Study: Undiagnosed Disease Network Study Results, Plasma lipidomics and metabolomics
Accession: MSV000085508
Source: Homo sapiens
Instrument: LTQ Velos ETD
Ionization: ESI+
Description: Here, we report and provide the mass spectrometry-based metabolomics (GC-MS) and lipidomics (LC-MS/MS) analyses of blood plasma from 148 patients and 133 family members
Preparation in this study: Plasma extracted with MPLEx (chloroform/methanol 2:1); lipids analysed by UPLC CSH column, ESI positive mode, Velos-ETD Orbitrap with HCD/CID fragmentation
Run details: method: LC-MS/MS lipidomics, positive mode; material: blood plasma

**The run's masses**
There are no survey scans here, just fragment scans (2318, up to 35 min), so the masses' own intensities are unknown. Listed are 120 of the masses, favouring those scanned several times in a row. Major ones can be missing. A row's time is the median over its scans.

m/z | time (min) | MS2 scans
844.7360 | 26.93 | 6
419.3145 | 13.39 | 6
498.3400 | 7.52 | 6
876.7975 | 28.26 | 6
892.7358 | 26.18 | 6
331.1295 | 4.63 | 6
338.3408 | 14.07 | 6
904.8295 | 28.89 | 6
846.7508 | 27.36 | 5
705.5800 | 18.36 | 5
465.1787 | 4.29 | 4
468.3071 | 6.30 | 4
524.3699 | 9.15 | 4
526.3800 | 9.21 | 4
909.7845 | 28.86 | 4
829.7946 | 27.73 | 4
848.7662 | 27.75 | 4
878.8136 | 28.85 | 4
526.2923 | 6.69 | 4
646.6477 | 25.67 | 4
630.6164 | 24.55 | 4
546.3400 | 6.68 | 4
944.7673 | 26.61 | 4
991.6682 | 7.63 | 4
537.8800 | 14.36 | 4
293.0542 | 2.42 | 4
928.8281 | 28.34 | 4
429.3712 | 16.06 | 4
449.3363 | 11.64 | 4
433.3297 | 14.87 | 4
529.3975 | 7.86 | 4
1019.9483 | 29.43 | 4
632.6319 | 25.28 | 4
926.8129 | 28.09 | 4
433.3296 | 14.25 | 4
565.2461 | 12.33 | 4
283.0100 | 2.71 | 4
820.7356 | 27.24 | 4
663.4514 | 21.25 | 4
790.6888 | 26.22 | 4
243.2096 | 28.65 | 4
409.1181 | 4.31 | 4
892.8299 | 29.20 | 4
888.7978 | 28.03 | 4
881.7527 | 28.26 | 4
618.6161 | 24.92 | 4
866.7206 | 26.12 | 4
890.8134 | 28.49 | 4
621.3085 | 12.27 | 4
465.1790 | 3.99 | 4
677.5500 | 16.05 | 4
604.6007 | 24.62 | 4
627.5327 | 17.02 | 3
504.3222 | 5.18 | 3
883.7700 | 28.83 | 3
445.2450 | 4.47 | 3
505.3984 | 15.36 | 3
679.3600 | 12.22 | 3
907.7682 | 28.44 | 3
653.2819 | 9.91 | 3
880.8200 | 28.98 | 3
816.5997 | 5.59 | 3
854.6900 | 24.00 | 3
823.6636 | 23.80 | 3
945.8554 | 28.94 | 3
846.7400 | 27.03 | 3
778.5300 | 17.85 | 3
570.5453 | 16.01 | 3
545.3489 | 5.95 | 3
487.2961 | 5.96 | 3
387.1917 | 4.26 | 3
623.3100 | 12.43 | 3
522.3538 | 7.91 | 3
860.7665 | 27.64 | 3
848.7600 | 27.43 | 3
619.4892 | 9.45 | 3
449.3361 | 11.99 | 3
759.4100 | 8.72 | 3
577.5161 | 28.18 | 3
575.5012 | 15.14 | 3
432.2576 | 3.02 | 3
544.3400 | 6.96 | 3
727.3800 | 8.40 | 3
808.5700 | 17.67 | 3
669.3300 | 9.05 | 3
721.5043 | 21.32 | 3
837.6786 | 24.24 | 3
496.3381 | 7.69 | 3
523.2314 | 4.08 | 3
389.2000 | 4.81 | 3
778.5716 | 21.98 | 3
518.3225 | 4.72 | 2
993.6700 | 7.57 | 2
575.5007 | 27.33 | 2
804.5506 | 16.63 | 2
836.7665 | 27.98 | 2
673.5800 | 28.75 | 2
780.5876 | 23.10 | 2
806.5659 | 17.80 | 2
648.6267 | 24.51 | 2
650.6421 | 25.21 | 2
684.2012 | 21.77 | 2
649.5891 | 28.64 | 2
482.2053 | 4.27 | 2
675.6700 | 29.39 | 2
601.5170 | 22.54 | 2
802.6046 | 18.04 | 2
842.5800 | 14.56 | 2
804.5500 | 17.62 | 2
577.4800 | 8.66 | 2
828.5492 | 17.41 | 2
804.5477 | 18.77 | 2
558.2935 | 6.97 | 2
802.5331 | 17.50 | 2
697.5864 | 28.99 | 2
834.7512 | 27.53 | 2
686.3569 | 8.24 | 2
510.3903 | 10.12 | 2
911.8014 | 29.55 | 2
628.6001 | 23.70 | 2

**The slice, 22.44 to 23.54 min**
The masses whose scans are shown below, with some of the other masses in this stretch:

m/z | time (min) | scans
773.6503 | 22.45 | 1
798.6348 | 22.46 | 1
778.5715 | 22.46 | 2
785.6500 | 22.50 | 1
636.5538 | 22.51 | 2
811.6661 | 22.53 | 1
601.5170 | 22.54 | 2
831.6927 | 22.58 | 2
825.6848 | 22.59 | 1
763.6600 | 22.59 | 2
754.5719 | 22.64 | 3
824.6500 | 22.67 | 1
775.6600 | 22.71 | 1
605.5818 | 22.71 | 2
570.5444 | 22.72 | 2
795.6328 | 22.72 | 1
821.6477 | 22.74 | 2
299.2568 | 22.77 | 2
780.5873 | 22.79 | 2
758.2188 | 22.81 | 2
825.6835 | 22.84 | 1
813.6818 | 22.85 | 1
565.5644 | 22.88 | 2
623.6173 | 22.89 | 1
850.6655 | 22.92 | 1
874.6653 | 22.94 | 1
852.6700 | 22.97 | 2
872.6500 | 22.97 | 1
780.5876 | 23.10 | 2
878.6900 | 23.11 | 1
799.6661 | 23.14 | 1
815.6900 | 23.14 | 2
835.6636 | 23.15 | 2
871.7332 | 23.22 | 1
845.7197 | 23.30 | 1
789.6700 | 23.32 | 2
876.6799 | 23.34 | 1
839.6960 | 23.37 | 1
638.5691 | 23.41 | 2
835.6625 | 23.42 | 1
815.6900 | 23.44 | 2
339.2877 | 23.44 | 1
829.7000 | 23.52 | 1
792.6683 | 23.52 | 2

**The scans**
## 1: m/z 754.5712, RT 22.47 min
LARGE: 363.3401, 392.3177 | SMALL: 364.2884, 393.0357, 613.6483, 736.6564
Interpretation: Tentative composition C43H81NO7P+. A better scan would help confirm this. Confidence 0.78.

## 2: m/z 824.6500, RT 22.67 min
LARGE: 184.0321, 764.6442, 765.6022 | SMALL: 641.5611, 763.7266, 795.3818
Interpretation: Tentative composition C48H91NO7P+. A better scan would help confirm this.

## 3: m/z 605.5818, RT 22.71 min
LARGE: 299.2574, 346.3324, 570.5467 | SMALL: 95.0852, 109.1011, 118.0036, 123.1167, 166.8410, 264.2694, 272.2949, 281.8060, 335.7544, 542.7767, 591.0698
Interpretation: Likely inorganic or metal-containing ion. A better scan would help confirm this. Confidence 0.78.

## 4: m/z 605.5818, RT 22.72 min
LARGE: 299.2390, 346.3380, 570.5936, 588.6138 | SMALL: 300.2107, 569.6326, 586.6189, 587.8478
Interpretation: Likely inorganic or metal-containing ion. A better scan would help confirm this. Confidence 0.78.

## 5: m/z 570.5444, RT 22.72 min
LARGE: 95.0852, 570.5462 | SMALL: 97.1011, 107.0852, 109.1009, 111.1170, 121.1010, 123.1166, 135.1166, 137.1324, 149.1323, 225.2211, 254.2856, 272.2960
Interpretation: By mass alone: 149.1323 C11H17+, 137.1324 C10H17+, 135.1166 C10H15+, 123.1166 C9H15+, 121.1010 C9H13+, 111.1170 C8H15+, 109.1009 C8H13+, 107.0852 C8H11+, 97.1011 C7H13+, 95.0852 C7H11+.

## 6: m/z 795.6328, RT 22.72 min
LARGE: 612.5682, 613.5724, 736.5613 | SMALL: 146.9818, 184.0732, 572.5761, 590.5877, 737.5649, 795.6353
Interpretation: Ion C44H89N2NaO6P+, likely [M+Na]+ of C44H89N2O6P; structure open. Confidence 0.78. Class: Sphingolipids.
Assigned peaks: 146.9818 C2H5NaO4P+; 736.5613 C41H80NNaO6P+ (loss of C3H9N); 795.6353 C44H89N2NaO6P+ precursor

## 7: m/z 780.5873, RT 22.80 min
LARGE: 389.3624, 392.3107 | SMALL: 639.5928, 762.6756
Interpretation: Tentative composition C45H83NO7P+.

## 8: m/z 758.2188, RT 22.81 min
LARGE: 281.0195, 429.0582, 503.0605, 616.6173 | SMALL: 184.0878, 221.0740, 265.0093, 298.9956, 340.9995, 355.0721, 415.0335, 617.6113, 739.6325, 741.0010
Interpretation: Likely siloxane background ion. A better scan would help confirm this. Confidence 0.93.

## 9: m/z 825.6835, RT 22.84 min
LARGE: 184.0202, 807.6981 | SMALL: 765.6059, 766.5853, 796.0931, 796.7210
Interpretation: Tentative composition C48H94N2O6P+. A better scan would help confirm this.

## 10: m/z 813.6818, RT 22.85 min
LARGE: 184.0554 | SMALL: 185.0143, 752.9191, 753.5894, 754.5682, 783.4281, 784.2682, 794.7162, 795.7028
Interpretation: Tentative composition C47H94N2O6P+. Much of the strong signal is not assigned to this ion.

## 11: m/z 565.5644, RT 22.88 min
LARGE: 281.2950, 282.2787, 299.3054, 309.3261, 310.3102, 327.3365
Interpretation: Likely N-[2-(hexadecanoylamino)ethyl]octadecanamide, CCCCCCCCCCCCCCCCCC(=O)NCCNC(=O)CCCCCCCCCCCCCCC or a close isomer (C36H72N2O2, [M+H]+). Confidence 0.73. Class: Fatty Acyls.
Assigned peaks: 281.2950 C18H37N2+; 282.2787 C18H36NO+; 299.3054 C18H39N2O+; 309.3261 C20H41N2+; 310.3102 C20H40NO+; 327.3365 C20H43N2O+

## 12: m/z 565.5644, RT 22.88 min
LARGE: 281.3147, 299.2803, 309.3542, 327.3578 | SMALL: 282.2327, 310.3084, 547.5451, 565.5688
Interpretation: Ion formula C36H73N2O2+; adduct and structure open. A better scan would help confirm this.

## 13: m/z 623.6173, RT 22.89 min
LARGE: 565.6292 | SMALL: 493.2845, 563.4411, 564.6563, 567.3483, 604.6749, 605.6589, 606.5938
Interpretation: Likely inorganic or metal-containing ion. A better scan would help confirm this. Confidence 0.78.

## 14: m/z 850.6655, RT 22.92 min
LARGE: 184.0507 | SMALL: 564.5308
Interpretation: Probably PC 42:3, C50H94NO8P, as [M+H-H2O]+. Confidence 0.74.

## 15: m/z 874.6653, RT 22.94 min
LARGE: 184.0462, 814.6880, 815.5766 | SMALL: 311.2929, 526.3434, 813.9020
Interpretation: Tentative composition C52H93NO7P+. A better scan would help confirm this.

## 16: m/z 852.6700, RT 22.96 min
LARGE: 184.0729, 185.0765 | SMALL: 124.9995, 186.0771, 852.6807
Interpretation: Probably PC O-42:5, C50H92NO7P, as [M+H]+. What was isolated is the M+2 isotope of that ion. Confidence 0.73.

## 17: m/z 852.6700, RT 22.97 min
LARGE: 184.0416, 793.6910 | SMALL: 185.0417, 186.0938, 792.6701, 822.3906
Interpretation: Tentative composition C50H93NO7P+. What was isolated is the M+2 isotope of that ion.

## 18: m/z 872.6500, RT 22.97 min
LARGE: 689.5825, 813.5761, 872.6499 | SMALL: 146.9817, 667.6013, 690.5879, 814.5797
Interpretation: Ion C50H92NNaO7P+, likely [M+Na]+ of C50H92NO7P; structure open. Confidence 0.97. Class: Glycerophospholipids.
Assigned peaks: 146.9817 C2H5NaO4P+; 813.5761 C47H83NaO7P+ (loss of C3H9N); 872.6499 C50H92NNaO7P+ precursor

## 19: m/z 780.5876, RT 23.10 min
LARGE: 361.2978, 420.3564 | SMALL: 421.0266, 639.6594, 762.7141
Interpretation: Tentative composition C45H83NO7P+. A better scan would help confirm this.

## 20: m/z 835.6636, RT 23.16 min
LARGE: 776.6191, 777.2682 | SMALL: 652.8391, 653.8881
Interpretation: Ion formula C47H93N2NaO6P+; adduct and structure open. A better scan would help confirm this. Much of the strong signal is not assigned to this ion.

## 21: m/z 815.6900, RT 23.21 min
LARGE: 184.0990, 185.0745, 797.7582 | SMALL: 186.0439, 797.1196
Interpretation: Tentatively the lipid SM 42:2;O2 (C47H93N2O6P, [M+H]+). What was isolated is the M+2 isotope of that ion. Confidence 0.57.

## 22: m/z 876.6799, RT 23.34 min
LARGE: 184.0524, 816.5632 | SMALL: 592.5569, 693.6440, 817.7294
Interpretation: Tentatively the lipid PC O-44:6 (C52H94NO7P, [M+H]+). A better scan would help confirm this. Confidence 0.67.

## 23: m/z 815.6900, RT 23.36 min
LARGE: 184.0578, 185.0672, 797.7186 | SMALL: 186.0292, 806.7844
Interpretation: Tentative composition C47H94N2O6P+. What was isolated is the M+2 isotope of that ion.

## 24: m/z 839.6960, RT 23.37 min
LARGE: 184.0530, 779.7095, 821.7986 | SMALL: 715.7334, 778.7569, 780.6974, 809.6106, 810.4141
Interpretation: Tentative composition C49H96N2O6P+. A better scan would help confirm this.

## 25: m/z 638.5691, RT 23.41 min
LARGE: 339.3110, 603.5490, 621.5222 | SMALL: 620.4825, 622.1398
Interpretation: Ion formula C39H76NO5+; adduct and structure open. A better scan would help confirm this. Much of the strong signal is not assigned to this ion.

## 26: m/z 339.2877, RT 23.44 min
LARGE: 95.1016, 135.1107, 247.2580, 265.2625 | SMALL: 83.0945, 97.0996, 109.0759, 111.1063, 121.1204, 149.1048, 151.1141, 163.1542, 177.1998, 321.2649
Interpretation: Tentative composition C21H39O3+. A better scan would help confirm this.

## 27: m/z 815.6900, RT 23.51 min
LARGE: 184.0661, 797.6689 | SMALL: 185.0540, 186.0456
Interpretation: Tentative composition C47H94N2O6P+. What was isolated is the M+2 isotope of that ion.

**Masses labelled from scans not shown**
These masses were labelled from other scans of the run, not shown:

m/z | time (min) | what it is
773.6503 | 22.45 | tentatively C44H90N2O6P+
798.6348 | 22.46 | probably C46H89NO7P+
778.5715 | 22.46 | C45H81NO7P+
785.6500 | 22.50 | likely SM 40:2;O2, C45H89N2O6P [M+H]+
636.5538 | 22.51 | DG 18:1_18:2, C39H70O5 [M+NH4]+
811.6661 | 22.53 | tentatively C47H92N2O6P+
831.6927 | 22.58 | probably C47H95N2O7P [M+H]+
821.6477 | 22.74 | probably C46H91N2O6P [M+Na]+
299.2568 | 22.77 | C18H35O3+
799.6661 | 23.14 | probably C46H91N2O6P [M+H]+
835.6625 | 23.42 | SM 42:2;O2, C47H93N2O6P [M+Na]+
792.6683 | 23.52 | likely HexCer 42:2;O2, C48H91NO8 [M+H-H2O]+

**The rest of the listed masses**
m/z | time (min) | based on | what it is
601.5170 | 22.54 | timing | probably [M+H-H2O]+ of the molecule that gives 636.5538 (DG 18:1_18:2)
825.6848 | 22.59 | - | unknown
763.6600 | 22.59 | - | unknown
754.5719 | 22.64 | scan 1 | tentatively C43H81NO7P+
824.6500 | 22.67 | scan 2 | tentatively C48H91NO7P+
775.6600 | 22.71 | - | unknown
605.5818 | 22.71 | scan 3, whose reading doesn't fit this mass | unknown
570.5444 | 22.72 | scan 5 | unknown
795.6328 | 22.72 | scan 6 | probably C44H89N2O6P [M+Na]+
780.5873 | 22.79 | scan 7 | tentatively C45H83NO7P+
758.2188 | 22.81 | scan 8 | probably a siloxane background ion
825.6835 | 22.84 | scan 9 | tentatively C48H94N2O6P+
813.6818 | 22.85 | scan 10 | tentatively C47H94N2O6P+ (the spectrum may be mixed)
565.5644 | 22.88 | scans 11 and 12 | likely N-[2-(hexadecanoylamino)ethyl]octadecanamide or an isomer, C36H72N2O2 [M+H]+, usually a lab contaminant
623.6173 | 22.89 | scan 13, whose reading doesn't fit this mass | unknown
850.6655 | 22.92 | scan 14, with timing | likely PC 42:3, C50H94NO8P [M+H-H2O]+, though it may just be [M+H]+ of the molecule that gives 872.6500 (C50H92NO7P)
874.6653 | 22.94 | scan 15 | tentatively C52H93NO7P+
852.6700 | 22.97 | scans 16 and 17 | perhaps an isotope peak of C50H93NO7P+
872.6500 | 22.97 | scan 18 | probably C50H92NO7P [M+Na]+
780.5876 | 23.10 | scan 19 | tentatively C45H83NO7P+
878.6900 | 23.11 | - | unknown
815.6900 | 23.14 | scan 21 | perhaps an isotope peak of C47H94N2O6P+
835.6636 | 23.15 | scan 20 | probably C47H93N2NaO6P+ (the spectrum may be mixed)
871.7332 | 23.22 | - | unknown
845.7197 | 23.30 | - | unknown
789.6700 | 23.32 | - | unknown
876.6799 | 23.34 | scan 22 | tentatively PC O-44:6, C52H94NO7P [M+H]+
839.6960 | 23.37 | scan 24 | tentatively C49H96N2O6P+
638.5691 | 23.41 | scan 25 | probably C39H76NO5+ (the spectrum may be mixed)
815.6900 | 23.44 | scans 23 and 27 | perhaps an isotope peak of C47H94N2O6P+
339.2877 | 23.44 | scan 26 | tentatively C21H39O3+
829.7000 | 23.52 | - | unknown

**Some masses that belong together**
- At 22.51 min, 2 masses probably come from one molecule, DG 18:1_18:2 (C39H70O5): 636.5538 [M+NH4]+ and 601.5170 [M+H-H2O]+.